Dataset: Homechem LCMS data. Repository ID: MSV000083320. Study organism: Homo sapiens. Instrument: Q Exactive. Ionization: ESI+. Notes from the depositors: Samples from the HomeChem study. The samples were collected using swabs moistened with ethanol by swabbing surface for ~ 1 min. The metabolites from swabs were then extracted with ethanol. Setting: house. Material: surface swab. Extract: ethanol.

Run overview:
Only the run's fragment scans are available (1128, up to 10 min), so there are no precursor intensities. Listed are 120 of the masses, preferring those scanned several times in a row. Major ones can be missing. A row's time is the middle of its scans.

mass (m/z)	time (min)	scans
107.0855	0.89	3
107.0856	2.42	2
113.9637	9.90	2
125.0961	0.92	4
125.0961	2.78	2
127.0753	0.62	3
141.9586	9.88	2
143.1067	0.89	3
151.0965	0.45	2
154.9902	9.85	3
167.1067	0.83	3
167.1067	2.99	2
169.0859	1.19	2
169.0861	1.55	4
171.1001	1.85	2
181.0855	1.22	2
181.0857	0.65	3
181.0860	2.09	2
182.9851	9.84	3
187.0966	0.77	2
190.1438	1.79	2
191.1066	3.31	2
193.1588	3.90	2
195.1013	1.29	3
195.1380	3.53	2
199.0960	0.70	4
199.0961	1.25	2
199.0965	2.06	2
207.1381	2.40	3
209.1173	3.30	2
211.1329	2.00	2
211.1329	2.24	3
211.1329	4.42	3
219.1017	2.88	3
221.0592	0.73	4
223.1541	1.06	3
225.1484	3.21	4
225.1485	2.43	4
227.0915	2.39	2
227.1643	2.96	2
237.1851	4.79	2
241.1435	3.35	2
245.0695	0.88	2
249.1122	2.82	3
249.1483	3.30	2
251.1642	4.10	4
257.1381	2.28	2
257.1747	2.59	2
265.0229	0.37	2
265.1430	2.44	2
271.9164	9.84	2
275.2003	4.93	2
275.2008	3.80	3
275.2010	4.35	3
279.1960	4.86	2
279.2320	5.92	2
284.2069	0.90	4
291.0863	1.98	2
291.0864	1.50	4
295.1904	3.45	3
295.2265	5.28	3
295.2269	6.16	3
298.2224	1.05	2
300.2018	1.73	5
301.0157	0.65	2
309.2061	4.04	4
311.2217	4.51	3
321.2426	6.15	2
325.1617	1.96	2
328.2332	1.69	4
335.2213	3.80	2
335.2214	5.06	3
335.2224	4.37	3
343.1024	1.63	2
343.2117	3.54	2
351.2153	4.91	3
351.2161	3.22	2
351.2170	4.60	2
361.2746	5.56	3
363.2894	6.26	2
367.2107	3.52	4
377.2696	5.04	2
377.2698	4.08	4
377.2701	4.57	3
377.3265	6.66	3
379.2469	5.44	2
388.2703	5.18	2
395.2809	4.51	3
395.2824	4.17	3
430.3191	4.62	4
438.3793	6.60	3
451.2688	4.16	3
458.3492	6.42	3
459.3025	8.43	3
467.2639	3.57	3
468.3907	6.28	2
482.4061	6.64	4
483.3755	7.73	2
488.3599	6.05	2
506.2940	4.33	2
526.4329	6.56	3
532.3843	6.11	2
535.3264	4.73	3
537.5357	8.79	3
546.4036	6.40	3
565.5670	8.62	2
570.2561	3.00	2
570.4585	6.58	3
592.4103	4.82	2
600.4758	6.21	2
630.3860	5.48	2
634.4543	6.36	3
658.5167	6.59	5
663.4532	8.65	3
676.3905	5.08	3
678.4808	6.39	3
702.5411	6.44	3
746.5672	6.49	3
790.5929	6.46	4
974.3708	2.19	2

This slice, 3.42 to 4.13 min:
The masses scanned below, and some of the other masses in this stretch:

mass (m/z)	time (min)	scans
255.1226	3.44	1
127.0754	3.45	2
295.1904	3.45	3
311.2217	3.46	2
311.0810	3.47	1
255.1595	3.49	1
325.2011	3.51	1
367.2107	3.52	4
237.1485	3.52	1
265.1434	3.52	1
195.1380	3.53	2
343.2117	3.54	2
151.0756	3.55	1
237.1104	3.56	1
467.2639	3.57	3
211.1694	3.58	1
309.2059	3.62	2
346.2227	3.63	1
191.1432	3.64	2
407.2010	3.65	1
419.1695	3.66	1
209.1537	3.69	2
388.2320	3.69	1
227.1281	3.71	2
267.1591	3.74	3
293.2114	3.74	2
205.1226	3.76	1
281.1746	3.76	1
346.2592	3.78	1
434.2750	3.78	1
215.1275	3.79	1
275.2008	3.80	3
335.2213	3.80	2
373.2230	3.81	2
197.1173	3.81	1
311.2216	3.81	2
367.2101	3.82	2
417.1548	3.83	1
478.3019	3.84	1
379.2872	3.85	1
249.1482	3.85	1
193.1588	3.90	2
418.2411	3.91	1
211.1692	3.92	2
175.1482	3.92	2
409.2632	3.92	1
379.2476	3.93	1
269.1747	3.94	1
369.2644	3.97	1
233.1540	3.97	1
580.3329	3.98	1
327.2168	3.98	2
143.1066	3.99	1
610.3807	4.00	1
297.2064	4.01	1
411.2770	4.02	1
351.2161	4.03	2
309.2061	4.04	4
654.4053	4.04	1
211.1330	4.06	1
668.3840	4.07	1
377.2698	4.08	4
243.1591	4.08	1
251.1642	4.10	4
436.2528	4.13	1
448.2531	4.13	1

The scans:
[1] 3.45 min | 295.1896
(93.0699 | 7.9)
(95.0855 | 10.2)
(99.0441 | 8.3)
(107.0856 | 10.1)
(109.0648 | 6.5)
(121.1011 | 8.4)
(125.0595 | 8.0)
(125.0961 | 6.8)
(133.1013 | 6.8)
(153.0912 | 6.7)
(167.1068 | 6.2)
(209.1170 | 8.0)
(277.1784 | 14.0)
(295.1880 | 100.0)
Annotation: Precursor loses H2O to 277.1784. Fragments with one fitting formula: 153.0912 C9H13O2+, 133.1013 C10H13+, 125.0961 C8H13O+, 125.0595 C7H9O2+, 121.1011 C9H13+, 109.0648 C7H9O+, 107.0856 C8H11+, 99.0441 C5H7O2+, 95.0855 C7H11+, 93.0699 C7H9+.

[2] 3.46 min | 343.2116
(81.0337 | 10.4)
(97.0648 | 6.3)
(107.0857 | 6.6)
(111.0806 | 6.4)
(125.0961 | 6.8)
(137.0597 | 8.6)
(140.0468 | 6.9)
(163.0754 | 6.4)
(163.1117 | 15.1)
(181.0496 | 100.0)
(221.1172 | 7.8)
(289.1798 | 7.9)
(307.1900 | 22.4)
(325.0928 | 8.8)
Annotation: C18H31O6+; most likely C18H30O6 as [M+H]+. No structure assigned. (p = 0.81).
Peak assignments: 81.0337 C5H5O+ | 97.0648 C6H9O+ | 107.0857 C8H11+ | 111.0806 C7H11O+ | 125.0961 C8H13O+ | 137.0597 C8H9O2+ | 163.0754 C10H11O2+ | 163.1117 C11H15O+ | 181.0496 C9H9O4+ | 289.1798 C18H25O3+ | 307.1900 C18H27O4+

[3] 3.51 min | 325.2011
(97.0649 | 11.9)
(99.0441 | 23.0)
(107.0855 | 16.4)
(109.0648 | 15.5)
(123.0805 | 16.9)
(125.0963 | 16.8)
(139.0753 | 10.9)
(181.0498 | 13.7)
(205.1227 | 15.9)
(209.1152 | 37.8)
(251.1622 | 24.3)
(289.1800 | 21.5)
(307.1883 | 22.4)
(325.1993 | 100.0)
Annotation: The ion is C18H29O5+. A better scan would help confirm this. (p = 0.91).
Peak assignments: 97.0649 C6H9O+ | 99.0441 C5H7O2+ | 107.0855 C8H11+ | 109.0648 C7H9O+ | 123.0805 C8H11O+ | 125.0963 C8H13O+ | 139.0753 C8H11O2+ | 181.0498 C9H9O4+ | 205.1227 C13H17O2+ | 289.1800 C18H25O3+ | 325.1993 C18H29O5+ (precursor)

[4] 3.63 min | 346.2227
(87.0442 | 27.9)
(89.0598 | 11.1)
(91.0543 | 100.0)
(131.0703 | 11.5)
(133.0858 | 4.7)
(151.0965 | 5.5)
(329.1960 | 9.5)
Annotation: The ion is C17H32NO6+. (p = 0.95).
Peak assignments: 87.0442 C4H7O2+ | 89.0598 C4H9O2+ | 91.0543 C7H7+ | 131.0703 C6H11O3+ | 133.0858 C6H13O3+ | 151.0965 C6H15O4+ | 329.1960 C17H29O6+

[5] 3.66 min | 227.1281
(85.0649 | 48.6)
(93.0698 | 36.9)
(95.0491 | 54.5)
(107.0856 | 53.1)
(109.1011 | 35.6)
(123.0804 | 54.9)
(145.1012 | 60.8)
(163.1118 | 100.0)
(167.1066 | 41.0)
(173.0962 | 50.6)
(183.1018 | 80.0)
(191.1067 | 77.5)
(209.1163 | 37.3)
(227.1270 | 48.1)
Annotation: The ion is C12H19O4+. Possibly formed in the source. (p = 1.00).
Peak assignments: 85.0649 C5H9O+ | 93.0698 C7H9+ | 95.0491 C6H7O+ | 107.0856 C8H11+ | 109.1011 C8H13+ | 123.0804 C8H11O+ | 145.1012 C11H13+ | 163.1118 C11H15O+ | 167.1066 C10H15O2+ | 173.0962 C12H13O+ | 183.1018 C10H15O3+ | 191.1067 C12H15O2+ | 209.1163 C12H17O3+ | 227.1270 C12H19O4+ (precursor)

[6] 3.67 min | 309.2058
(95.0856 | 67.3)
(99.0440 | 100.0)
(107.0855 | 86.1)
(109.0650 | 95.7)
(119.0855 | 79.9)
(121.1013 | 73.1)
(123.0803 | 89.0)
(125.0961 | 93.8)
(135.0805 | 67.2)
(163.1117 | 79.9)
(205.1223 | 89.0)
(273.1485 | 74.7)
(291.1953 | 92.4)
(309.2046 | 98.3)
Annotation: The ion is C18H29O4+. (p = 1.00).
Peak assignments: 95.0856 C7H11+ | 99.0440 C5H7O2+ | 107.0855 C8H11+ | 109.0650 C7H9O+ | 119.0855 C9H11+ | 121.1013 C9H13+ | 123.0803 C8H11O+ | 125.0961 C8H13O+ | 163.1117 C11H15O+ | 205.1223 C13H17O2+ | 291.1953 C18H27O3+ | 309.2046 C18H29O4+ (precursor)

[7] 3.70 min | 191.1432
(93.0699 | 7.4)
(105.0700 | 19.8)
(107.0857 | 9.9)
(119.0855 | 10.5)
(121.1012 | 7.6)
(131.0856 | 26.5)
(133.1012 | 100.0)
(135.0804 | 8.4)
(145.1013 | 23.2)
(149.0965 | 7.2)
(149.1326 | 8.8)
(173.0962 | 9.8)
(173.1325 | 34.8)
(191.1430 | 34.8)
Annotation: The ion is C13H19O+. (p = 1.00).
Peak assignments: 93.0699 C7H9+ | 105.0700 C8H9+ | 107.0857 C8H11+ | 119.0855 C9H11+ | 121.1012 C9H13+ | 131.0856 C10H11+ | 133.1012 C10H13+ | 145.1013 C11H13+ | 149.0965 C10H13O+ | 149.1326 C11H17+ | 173.1325 C13H17+ | 191.1430 C13H19O+ (precursor)

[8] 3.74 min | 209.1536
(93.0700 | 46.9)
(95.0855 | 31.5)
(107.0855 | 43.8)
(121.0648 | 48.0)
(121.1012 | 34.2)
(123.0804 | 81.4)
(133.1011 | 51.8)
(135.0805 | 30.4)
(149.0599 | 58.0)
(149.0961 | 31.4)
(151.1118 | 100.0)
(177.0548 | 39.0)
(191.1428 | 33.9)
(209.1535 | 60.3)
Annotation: The ion is C13H21O2+. (p = 1.00).
Peak assignments: 93.0700 C7H9+ | 95.0855 C7H11+ | 107.0855 C8H11+ | 121.0648 C8H9O+ | 121.1012 C9H13+ | 123.0804 C8H11O+ | 133.1011 C10H13+ | 149.0961 C10H13O+ | 151.1118 C10H15O+ | 191.1428 C13H19O+ | 209.1535 C13H21O2+ (precursor)

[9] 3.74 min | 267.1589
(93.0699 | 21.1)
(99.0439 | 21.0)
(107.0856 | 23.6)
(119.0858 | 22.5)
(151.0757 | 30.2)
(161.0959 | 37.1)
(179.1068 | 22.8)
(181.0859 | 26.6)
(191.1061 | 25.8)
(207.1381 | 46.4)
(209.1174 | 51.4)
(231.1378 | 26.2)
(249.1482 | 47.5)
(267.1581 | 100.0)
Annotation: The ion is C15H23O4+. (p = 1.00).
Peak assignments: 93.0699 C7H9+ | 99.0439 C5H7O2+ | 107.0856 C8H11+ | 119.0858 C9H11+ | 151.0757 C9H11O2+ | 161.0959 C11H13O+ | 179.1068 C11H15O2+ | 181.0859 C10H13O3+ | 191.1061 C12H15O2+ | 207.1381 C13H19O2+ | 209.1174 C12H17O3+ | 231.1378 C15H19O2+ | 249.1482 C15H21O3+ | 267.1581 C15H23O4+ (precursor)

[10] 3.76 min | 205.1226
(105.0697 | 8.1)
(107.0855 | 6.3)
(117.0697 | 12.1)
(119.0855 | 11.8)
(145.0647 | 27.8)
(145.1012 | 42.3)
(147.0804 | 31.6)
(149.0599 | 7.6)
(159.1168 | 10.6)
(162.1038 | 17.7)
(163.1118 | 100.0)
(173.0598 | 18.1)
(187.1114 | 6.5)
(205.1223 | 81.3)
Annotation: The ion is C13H17O2+. (p = 1.00).
Peak assignments: 105.0697 C8H9+ | 107.0855 C8H11+ | 117.0697 C9H9+ | 119.0855 C9H11+ | 145.0647 C10H9O+ | 145.1012 C11H13+ | 147.0804 C10H11O+ | 149.0599 C9H9O2+ | 159.1168 C12H15+ | 162.1038 C11H14O+• | 163.1118 C11H15O+ | 187.1114 C13H15O+ | 205.1223 C13H17O2+ (precursor)

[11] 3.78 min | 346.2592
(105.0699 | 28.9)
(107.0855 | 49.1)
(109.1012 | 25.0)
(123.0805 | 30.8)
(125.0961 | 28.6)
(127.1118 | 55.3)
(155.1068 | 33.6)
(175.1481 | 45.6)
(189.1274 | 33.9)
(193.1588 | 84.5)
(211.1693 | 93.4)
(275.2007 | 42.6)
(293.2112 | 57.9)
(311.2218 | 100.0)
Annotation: C18H36NO5+; most likely C18H32O5 as [M+NH4]+. No structure assigned. (p = 0.91).
Peak assignments: 105.0699 C8H9+ | 107.0855 C8H11+ | 109.1012 C8H13+ | 123.0805 C8H11O+ | 125.0961 C8H13O+ | 127.1118 C8H15O+ | 155.1068 C9H15O2+ | 175.1481 C13H19+ | 189.1274 C13H17O+ | 211.1693 C13H23O2+ | 275.2007 C18H27O2+ | 293.2112 C18H29O3+ | 311.2218 C18H31O4+

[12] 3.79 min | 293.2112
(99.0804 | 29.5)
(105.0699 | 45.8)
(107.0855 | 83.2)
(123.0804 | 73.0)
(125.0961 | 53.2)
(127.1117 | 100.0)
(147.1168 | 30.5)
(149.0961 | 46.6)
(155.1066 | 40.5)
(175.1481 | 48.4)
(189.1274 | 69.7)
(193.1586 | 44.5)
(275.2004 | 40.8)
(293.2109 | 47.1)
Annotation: The ion is C18H29O3+. (p = 1.00).
Peak assignments: 99.0804 C6H11O+ | 105.0699 C8H9+ | 107.0855 C8H11+ | 123.0804 C8H11O+ | 125.0961 C8H13O+ | 127.1117 C8H15O+ | 147.1168 C11H15+ | 149.0961 C10H13O+ | 155.1066 C9H15O2+ | 175.1481 C13H19+ | 189.1274 C13H17O+ | 193.1586 C13H21O+ | 275.2004 C18H27O2+ | 293.2109 C18H29O3+ (precursor)

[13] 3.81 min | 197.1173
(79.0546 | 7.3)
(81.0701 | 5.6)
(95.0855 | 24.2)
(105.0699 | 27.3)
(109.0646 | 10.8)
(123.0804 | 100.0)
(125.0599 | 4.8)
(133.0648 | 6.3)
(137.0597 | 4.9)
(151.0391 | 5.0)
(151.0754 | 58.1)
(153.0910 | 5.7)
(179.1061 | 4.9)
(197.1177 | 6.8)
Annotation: The ion is C11H17O3+. (p = 1.00).
Peak assignments: 79.0546 C6H7+ | 81.0701 C6H9+ | 95.0855 C7H11+ | 105.0699 C8H9+ | 109.0646 C7H9O+ | 123.0804 C8H11O+ | 125.0599 C7H9O2+ | 133.0648 C9H9O+ | 137.0597 C8H9O2+ | 151.0754 C9H11O2+ | 153.0910 C9H13O2+ | 179.1061 C11H15O2+ | 197.1177 C11H17O3+ (precursor)

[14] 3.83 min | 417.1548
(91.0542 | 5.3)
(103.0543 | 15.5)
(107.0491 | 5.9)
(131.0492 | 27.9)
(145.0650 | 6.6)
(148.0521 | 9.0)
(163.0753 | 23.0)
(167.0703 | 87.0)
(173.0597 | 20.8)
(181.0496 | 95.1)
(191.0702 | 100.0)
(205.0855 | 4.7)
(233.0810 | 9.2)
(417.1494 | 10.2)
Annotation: The ion is C22H25O8+. (p = 0.97).
Peak assignments: 91.0542 C7H7+ | 103.0543 C8H7+ | 107.0491 C7H7O+ | 131.0492 C9H7O+ | 145.0650 C10H9O+ | 163.0753 C10H11O2+ | 167.0703 C9H11O3+ | 173.0597 C11H9O2+ | 181.0496 C9H9O4+ | 191.0702 C11H11O3+ | 205.0855 C12H13O3+ | 233.0810 C13H13O4+

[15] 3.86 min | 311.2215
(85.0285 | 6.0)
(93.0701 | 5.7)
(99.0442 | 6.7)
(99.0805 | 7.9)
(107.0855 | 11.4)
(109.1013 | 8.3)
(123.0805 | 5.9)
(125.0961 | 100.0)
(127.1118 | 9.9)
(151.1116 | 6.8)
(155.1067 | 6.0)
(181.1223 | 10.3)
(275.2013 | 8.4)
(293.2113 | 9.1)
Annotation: Appears at about the same time as scan 11, and the two masses fit one molecule, C18H32O5, as [M+NH4]+ there and [M+H-H2O]+ here. The ion is then C18H31O4+.
Peak assignments: 85.0285 C4H5O2+ | 93.0701 C7H9+ | 99.0442 C5H7O2+ | 99.0805 C6H11O+ | 107.0855 C8H11+ | 109.1013 C8H13+ | 123.0805 C8H11O+ | 125.0961 C8H13O+ | 127.1118 C8H15O+ | 151.1116 C10H15O+ | 155.1067 C9H15O2+ | 181.1223 C11H17O2+ | 275.2013 C18H27O2+ | 293.2113 C18H29O3+

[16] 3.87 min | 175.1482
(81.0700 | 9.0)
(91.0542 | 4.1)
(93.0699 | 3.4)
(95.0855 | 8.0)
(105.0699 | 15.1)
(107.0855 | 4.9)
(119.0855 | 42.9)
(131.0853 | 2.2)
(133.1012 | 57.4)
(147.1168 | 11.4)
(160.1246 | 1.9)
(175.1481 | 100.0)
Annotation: The ion is C13H19+. (p = 1.00).
Peak assignments: 81.0700 C6H9+ | 91.0542 C7H7+ | 93.0699 C7H9+ | 95.0855 C7H11+ | 105.0699 C8H9+ | 107.0855 C8H11+ | 119.0855 C9H11+ | 133.1012 C10H13+ | 147.1168 C11H15+ | 175.1481 C13H19+ (precursor)

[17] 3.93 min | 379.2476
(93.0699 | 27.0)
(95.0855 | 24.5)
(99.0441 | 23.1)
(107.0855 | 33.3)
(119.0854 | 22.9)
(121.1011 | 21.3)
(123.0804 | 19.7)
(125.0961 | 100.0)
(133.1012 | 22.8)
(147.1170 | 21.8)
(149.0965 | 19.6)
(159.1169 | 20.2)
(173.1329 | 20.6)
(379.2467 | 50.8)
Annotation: C22H35O5+; most likely C22H34O5 as [M+H]+. No structure assigned. (p = 0.80).
Peak assignments: 93.0699 C7H9+ | 95.0855 C7H11+ | 99.0441 C5H7O2+ | 107.0855 C8H11+ | 119.0854 C9H11+ | 121.1011 C9H13+ | 123.0804 C8H11O+ | 125.0961 C8H13O+ | 133.1012 C10H13+ | 147.1170 C11H15+ | 149.0965 C10H13O+ | 159.1169 C12H15+ | 173.1329 C13H17+ | 379.2467 C22H35O5+ (precursor)

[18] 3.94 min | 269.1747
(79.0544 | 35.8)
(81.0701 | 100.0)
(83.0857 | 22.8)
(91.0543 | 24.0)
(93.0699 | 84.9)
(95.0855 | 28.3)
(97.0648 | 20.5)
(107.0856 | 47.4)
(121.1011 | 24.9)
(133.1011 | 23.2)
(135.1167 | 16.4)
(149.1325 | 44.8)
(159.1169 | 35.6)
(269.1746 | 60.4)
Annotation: The ion is C15H25O4+. (p = 1.00).
Peak assignments: 79.0544 C6H7+ | 81.0701 C6H9+ | 83.0857 C6H11+ | 91.0543 C7H7+ | 93.0699 C7H9+ | 95.0855 C7H11+ | 97.0648 C6H9O+ | 107.0856 C8H11+ | 121.1011 C9H13+ | 133.1011 C10H13+ | 135.1167 C10H15+ | 149.1325 C11H17+ | 159.1169 C12H15+ | 269.1746 C15H25O4+ (precursor)

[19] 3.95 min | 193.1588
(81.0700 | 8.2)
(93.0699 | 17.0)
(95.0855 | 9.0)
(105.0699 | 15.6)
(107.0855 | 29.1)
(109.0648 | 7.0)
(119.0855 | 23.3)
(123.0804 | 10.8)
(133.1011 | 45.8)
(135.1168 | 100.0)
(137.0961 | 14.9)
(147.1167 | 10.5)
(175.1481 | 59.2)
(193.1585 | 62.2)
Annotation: C13H21O+; most likely C13H20O as [M+H]+. No structure assigned. (p = 0.79).
Peak assignments: 81.0700 C6H9+ | 93.0699 C7H9+ | 95.0855 C7H11+ | 105.0699 C8H9+ | 107.0855 C8H11+ | 109.0648 C7H9O+ | 119.0855 C9H11+ | 123.0804 C8H11O+ | 133.1011 C10H13+ | 135.1168 C10H15+ | 137.0961 C9H13O+ | 147.1167 C11H15+ | 175.1481 C13H19+ | 193.1585 C13H21O+ (precursor)
Possible structures for C13H20O [M+H]+ (probability): Ionone, CC(=O)C=CC1C(C)=CCCC1(C)C: 0.10 | 1-(3-methyl-6-prop-1-en-2-ylcyclohex-2-en-1-yl)propan-2-one, C=C(C)C1CCC(C)=CC1CC(C)=O: 0.05 | pseudoionone, CC(=O)C=CC=C(C)CCC=C(C)C: 0.04 | none of these: 0.81

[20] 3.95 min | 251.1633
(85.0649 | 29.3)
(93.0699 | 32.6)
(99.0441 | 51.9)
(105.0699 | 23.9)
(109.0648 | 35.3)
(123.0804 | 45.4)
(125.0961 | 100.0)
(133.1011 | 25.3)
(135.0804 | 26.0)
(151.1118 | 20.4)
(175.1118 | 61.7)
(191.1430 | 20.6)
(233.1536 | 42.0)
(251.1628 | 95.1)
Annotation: Level 3: related to the [M+H-2H2O]+ ion of Dihydroartemisinin, CC1CCC2C(C)C(O)OC3OC4(C)CCC1C32OO4, with +H2 (+2.0157 Da). (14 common, 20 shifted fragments) That gives C15H23O3+. The link is tentative.
Peak assignments: 85.0649 C5H9O+ | 93.0699 C7H9+ | 105.0699 C8H9+ | 109.0648 C7H9O+ | 123.0804 C8H11O+ | 125.0961 C8H13O+ | 133.1011 C10H13+ | 151.1118 C10H15O+ | 175.1118 C12H15O+ | 191.1430 C13H19O+ | 233.1536 C15H21O2+ | 251.1628 C15H23O3+ (precursor)

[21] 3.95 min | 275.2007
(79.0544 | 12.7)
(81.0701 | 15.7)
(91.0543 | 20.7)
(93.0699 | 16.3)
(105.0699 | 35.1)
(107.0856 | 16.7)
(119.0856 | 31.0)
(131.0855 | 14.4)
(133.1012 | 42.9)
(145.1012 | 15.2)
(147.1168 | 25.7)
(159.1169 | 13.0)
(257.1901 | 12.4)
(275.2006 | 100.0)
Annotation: The ion is C18H27O2+. (p = 1.00).
Peak assignments: 79.0544 C6H7+ | 81.0701 C6H9+ | 91.0543 C7H7+ | 93.0699 C7H9+ | 105.0699 C8H9+ | 107.0856 C8H11+ | 119.0856 C9H11+ | 131.0855 C10H11+ | 133.1012 C10H13+ | 145.1012 C11H13+ | 147.1168 C11H15+ | 159.1169 C12H15+ | 257.1901 C18H25O+ | 275.2006 C18H27O2+ (precursor)

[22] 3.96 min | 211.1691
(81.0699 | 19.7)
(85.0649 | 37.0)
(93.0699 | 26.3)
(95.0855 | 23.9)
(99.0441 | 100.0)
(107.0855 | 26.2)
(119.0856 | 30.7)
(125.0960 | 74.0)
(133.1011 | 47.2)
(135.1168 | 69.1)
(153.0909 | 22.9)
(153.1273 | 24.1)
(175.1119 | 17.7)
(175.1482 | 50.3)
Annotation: C13H23O2+; most likely C13H22O2 as [M+H]+. No structure assigned. (p = 0.98).
Peak assignments: 81.0699 C6H9+ | 85.0649 C5H9O+ | 93.0699 C7H9+ | 95.0855 C7H11+ | 99.0441 C5H7O2+ | 107.0855 C8H11+ | 125.0960 C8H13O+ | 133.1011 C10H13+ | 135.1168 C10H15+ | 153.0909 C9H13O2+ | 153.1273 C10H17O+ | 175.1482 C13H19+

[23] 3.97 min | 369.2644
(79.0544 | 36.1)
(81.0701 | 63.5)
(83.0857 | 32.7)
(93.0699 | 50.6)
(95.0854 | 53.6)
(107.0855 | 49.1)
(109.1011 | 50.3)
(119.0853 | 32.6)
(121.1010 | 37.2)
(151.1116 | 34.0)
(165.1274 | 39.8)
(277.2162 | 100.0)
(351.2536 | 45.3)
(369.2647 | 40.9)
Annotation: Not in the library, but it fragments like MG 18:2 offset by +13.9793 = +O -H2. 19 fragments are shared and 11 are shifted. Formula C21H36O5, [M+H]+. The scaffold is a hypothesis.
Peak assignments: 79.0544 C6H7+ | 81.0701 C6H9+ | 83.0857 C6H11+ | 93.0699 C7H9+ | 95.0854 C7H11+ | 107.0855 C8H11+ | 109.1011 C8H13+ | 119.0853 C9H11+ | 121.1010 C9H13+ | 151.1116 C10H15O+ | 165.1274 C11H17O+ | 277.2162 C18H29O2+ | 351.2536 C21H35O4+ | 369.2647 C21H37O5+ (precursor)

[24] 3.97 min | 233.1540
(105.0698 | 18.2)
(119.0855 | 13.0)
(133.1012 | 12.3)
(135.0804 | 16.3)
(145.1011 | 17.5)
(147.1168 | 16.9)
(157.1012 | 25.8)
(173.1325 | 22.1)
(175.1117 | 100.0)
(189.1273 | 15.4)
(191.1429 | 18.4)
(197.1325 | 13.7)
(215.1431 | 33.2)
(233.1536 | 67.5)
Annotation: The ion is C15H21O2+. (p = 1.00).
Peak assignments: 105.0698 C8H9+ | 119.0855 C9H11+ | 133.1012 C10H13+ | 145.1011 C11H13+ | 147.1168 C11H15+ | 157.1012 C12H13+ | 173.1325 C13H17+ | 175.1117 C12H15O+ | 189.1273 C13H17O+ | 191.1429 C13H19O+ | 197.1325 C15H17+ | 215.1431 C15H19O+ | 233.1536 C15H21O2+ (precursor)

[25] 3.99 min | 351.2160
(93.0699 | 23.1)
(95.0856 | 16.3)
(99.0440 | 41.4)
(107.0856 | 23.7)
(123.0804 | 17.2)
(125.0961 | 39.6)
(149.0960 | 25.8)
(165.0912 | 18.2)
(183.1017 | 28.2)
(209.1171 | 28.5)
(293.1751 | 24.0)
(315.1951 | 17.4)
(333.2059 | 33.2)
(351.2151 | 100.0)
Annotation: The ion is C20H31O5+. (p = 1.00).
Peak assignments: 93.0699 C7H9+ | 95.0856 C7H11+ | 99.0440 C5H7O2+ | 107.0856 C8H11+ | 123.0804 C8H11O+ | 125.0961 C8H13O+ | 149.0960 C10H13O+ | 165.0912 C10H13O2+ | 183.1017 C10H15O3+ | 209.1171 C12H17O3+ | 293.1751 C17H25O4+ | 315.1951 C20H27O3+ | 333.2059 C20H29O4+ | 351.2151 C20H31O5+ (precursor)

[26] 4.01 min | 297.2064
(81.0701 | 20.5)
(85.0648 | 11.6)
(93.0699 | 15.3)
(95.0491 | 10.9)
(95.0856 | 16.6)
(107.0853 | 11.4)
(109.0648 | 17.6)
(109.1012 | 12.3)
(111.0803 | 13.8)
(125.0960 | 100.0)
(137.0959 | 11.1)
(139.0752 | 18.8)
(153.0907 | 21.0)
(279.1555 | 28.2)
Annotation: Tentative composition C17H29O4+. (p = 0.81).
Peak assignments: 81.0701 C6H9+ | 85.0648 C5H9O+ | 93.0699 C7H9+ | 95.0491 C6H7O+ | 95.0856 C7H11+ | 107.0853 C8H11+ | 109.0648 C7H9O+ | 109.1012 C8H13+ | 111.0803 C7H11O+ | 125.0960 C8H13O+ | 137.0959 C9H13O+ | 139.0752 C8H11O2+ | 153.0907 C9H13O2+

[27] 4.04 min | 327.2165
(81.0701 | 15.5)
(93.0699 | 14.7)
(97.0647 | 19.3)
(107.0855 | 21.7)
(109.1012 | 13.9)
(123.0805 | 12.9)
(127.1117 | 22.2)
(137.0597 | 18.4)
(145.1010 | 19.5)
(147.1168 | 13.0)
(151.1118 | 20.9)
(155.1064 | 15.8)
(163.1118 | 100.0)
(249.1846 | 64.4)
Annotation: The ion is C18H31O5+. (p = 0.98).
Peak assignments: 81.0701 C6H9+ | 93.0699 C7H9+ | 97.0647 C6H9O+ | 107.0855 C8H11+ | 109.1012 C8H13+ | 123.0805 C8H11O+ | 127.1117 C8H15O+ | 137.0597 C8H9O2+ | 145.1010 C11H13+ | 147.1168 C11H15+ | 151.1118 C10H15O+ | 155.1064 C9H15O2+ | 163.1118 C11H15O+ | 249.1846 C16H25O2+

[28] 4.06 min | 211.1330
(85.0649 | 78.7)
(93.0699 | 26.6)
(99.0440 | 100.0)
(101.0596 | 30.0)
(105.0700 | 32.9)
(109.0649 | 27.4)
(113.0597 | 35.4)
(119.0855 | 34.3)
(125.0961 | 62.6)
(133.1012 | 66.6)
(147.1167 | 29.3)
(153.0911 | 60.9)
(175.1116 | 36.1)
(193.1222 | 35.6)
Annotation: The ion is C12H19O3+. (p = 1.00).
Peak assignments: 85.0649 C5H9O+ | 93.0699 C7H9+ | 99.0440 C5H7O2+ | 101.0596 C5H9O2+ | 105.0700 C8H9+ | 109.0649 C7H9O+ | 113.0597 C6H9O2+ | 119.0855 C9H11+ | 125.0961 C8H13O+ | 133.1012 C10H13+ | 147.1167 C11H15+ | 153.0911 C9H13O2+ | 175.1116 C12H15O+ | 193.1222 C12H17O2+

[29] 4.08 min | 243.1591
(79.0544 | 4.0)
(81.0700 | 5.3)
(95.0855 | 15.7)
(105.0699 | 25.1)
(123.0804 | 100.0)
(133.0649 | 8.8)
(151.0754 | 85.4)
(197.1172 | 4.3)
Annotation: C13H23O4+; most likely C13H22O4 as [M+H]+. No structure assigned. (p = 0.92).
Peak assignments: 81.0700 C6H9+ | 95.0855 C7H11+ | 105.0699 C8H9+ | 123.0804 C8H11O+ | 133.0649 C9H9O+ | 197.1172 C11H17O3+

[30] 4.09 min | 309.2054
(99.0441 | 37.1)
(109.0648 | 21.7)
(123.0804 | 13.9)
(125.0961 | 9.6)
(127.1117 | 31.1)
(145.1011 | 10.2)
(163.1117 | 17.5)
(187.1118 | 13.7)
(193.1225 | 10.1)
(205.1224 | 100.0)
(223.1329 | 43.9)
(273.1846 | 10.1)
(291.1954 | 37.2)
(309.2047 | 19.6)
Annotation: The ion is C18H29O4+. (p = 0.99).
Peak assignments: 99.0441 C5H7O2+ | 109.0648 C7H9O+ | 123.0804 C8H11O+ | 125.0961 C8H13O+ | 127.1117 C8H15O+ | 145.1011 C11H13+ | 163.1117 C11H15O+ | 193.1225 C12H17O2+ | 205.1224 C13H17O2+ | 223.1329 C13H19O3+ | 273.1846 C18H25O2+ | 291.1954 C18H27O3+ | 309.2047 C18H29O4+ (precursor)

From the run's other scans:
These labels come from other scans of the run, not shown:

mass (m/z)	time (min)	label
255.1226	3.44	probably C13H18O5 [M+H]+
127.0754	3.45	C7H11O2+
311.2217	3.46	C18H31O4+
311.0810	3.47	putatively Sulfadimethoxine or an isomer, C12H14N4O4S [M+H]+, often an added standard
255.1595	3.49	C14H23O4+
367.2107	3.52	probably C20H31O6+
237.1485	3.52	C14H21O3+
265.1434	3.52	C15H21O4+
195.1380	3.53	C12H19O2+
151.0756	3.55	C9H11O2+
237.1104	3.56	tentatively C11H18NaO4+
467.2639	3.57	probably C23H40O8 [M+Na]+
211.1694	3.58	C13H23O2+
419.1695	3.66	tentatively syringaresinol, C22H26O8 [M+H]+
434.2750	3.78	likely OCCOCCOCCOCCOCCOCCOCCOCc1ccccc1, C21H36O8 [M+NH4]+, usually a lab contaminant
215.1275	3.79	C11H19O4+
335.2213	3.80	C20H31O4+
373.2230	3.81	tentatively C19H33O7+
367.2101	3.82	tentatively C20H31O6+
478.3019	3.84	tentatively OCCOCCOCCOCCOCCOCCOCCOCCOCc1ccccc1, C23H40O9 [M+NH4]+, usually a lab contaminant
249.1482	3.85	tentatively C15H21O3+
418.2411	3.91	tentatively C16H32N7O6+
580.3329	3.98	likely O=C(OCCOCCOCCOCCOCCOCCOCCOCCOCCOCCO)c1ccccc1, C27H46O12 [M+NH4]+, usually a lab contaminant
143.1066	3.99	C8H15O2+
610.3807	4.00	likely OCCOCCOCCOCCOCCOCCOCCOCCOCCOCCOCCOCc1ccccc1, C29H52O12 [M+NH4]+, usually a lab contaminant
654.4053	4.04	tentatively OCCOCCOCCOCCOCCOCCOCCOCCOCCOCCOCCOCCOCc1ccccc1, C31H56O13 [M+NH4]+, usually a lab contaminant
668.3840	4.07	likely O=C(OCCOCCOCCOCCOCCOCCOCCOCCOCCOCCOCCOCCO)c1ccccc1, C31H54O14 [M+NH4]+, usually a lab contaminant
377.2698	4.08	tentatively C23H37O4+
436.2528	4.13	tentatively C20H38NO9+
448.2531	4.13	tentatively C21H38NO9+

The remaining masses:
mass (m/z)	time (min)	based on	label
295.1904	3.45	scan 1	unknown
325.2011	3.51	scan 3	probably C18H29O5+
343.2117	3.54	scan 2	probably C18H30O6 [M+H]+
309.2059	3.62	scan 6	C18H29O4+
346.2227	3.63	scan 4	C17H32NO6+, in a PEG-type series, so probably a contaminant
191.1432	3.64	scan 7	C13H19O+
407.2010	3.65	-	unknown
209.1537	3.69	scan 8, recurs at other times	C13H21O2+ (perhaps background, or a peak's tail)
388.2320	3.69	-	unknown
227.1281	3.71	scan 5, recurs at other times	C12H19O4+ (perhaps background, or a peak's tail)
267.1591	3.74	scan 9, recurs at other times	C15H23O4+ (perhaps background, or a peak's tail)
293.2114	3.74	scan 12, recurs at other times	C18H29O3+ (perhaps background, or a peak's tail)
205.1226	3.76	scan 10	C13H17O2+
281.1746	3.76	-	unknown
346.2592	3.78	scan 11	probably C18H32O5 [M+NH4]+
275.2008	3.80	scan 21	C18H27O2+
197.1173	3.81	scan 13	C11H17O3+
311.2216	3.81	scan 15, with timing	probably [M+H-H2O]+ of the molecule that gives 346.2592 (C18H32O5)
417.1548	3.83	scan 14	C22H25O8+
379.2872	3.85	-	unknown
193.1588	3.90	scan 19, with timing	probably [M+H-H2O]+ of the molecule that gives 211.1692 (C13H22O2)
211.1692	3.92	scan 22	probably C13H22O2 [M+H]+
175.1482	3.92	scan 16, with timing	probably [M+H-2H2O]+ of the molecule that gives 211.1692 (C13H22O2)
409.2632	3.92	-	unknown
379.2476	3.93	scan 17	probably C22H34O5 [M+H]+
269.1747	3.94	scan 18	C15H25O4+
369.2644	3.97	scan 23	probably C21H36O5 [M+H]+
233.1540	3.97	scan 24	C15H21O2+
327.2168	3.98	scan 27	C18H31O5+
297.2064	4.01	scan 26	tentatively C17H29O4+
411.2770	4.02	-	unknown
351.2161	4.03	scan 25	C20H31O5+
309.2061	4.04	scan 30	C18H29O4+
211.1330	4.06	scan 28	C12H19O3+
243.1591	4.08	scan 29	probably C13H22O4 [M+H]+
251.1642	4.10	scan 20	C15H23O3+

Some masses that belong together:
- At 3.78 min, 2 masses probably come from one molecule, C18H32O5: 346.2592 [M+NH4]+ and 311.2216 [M+H-H2O]+.
- At 3.92 min, 3 masses probably come from one molecule, C13H22O2: 211.1692 [M+H]+, 193.1588 [M+H-H2O]+ and 175.1482 [M+H-2H2O]+.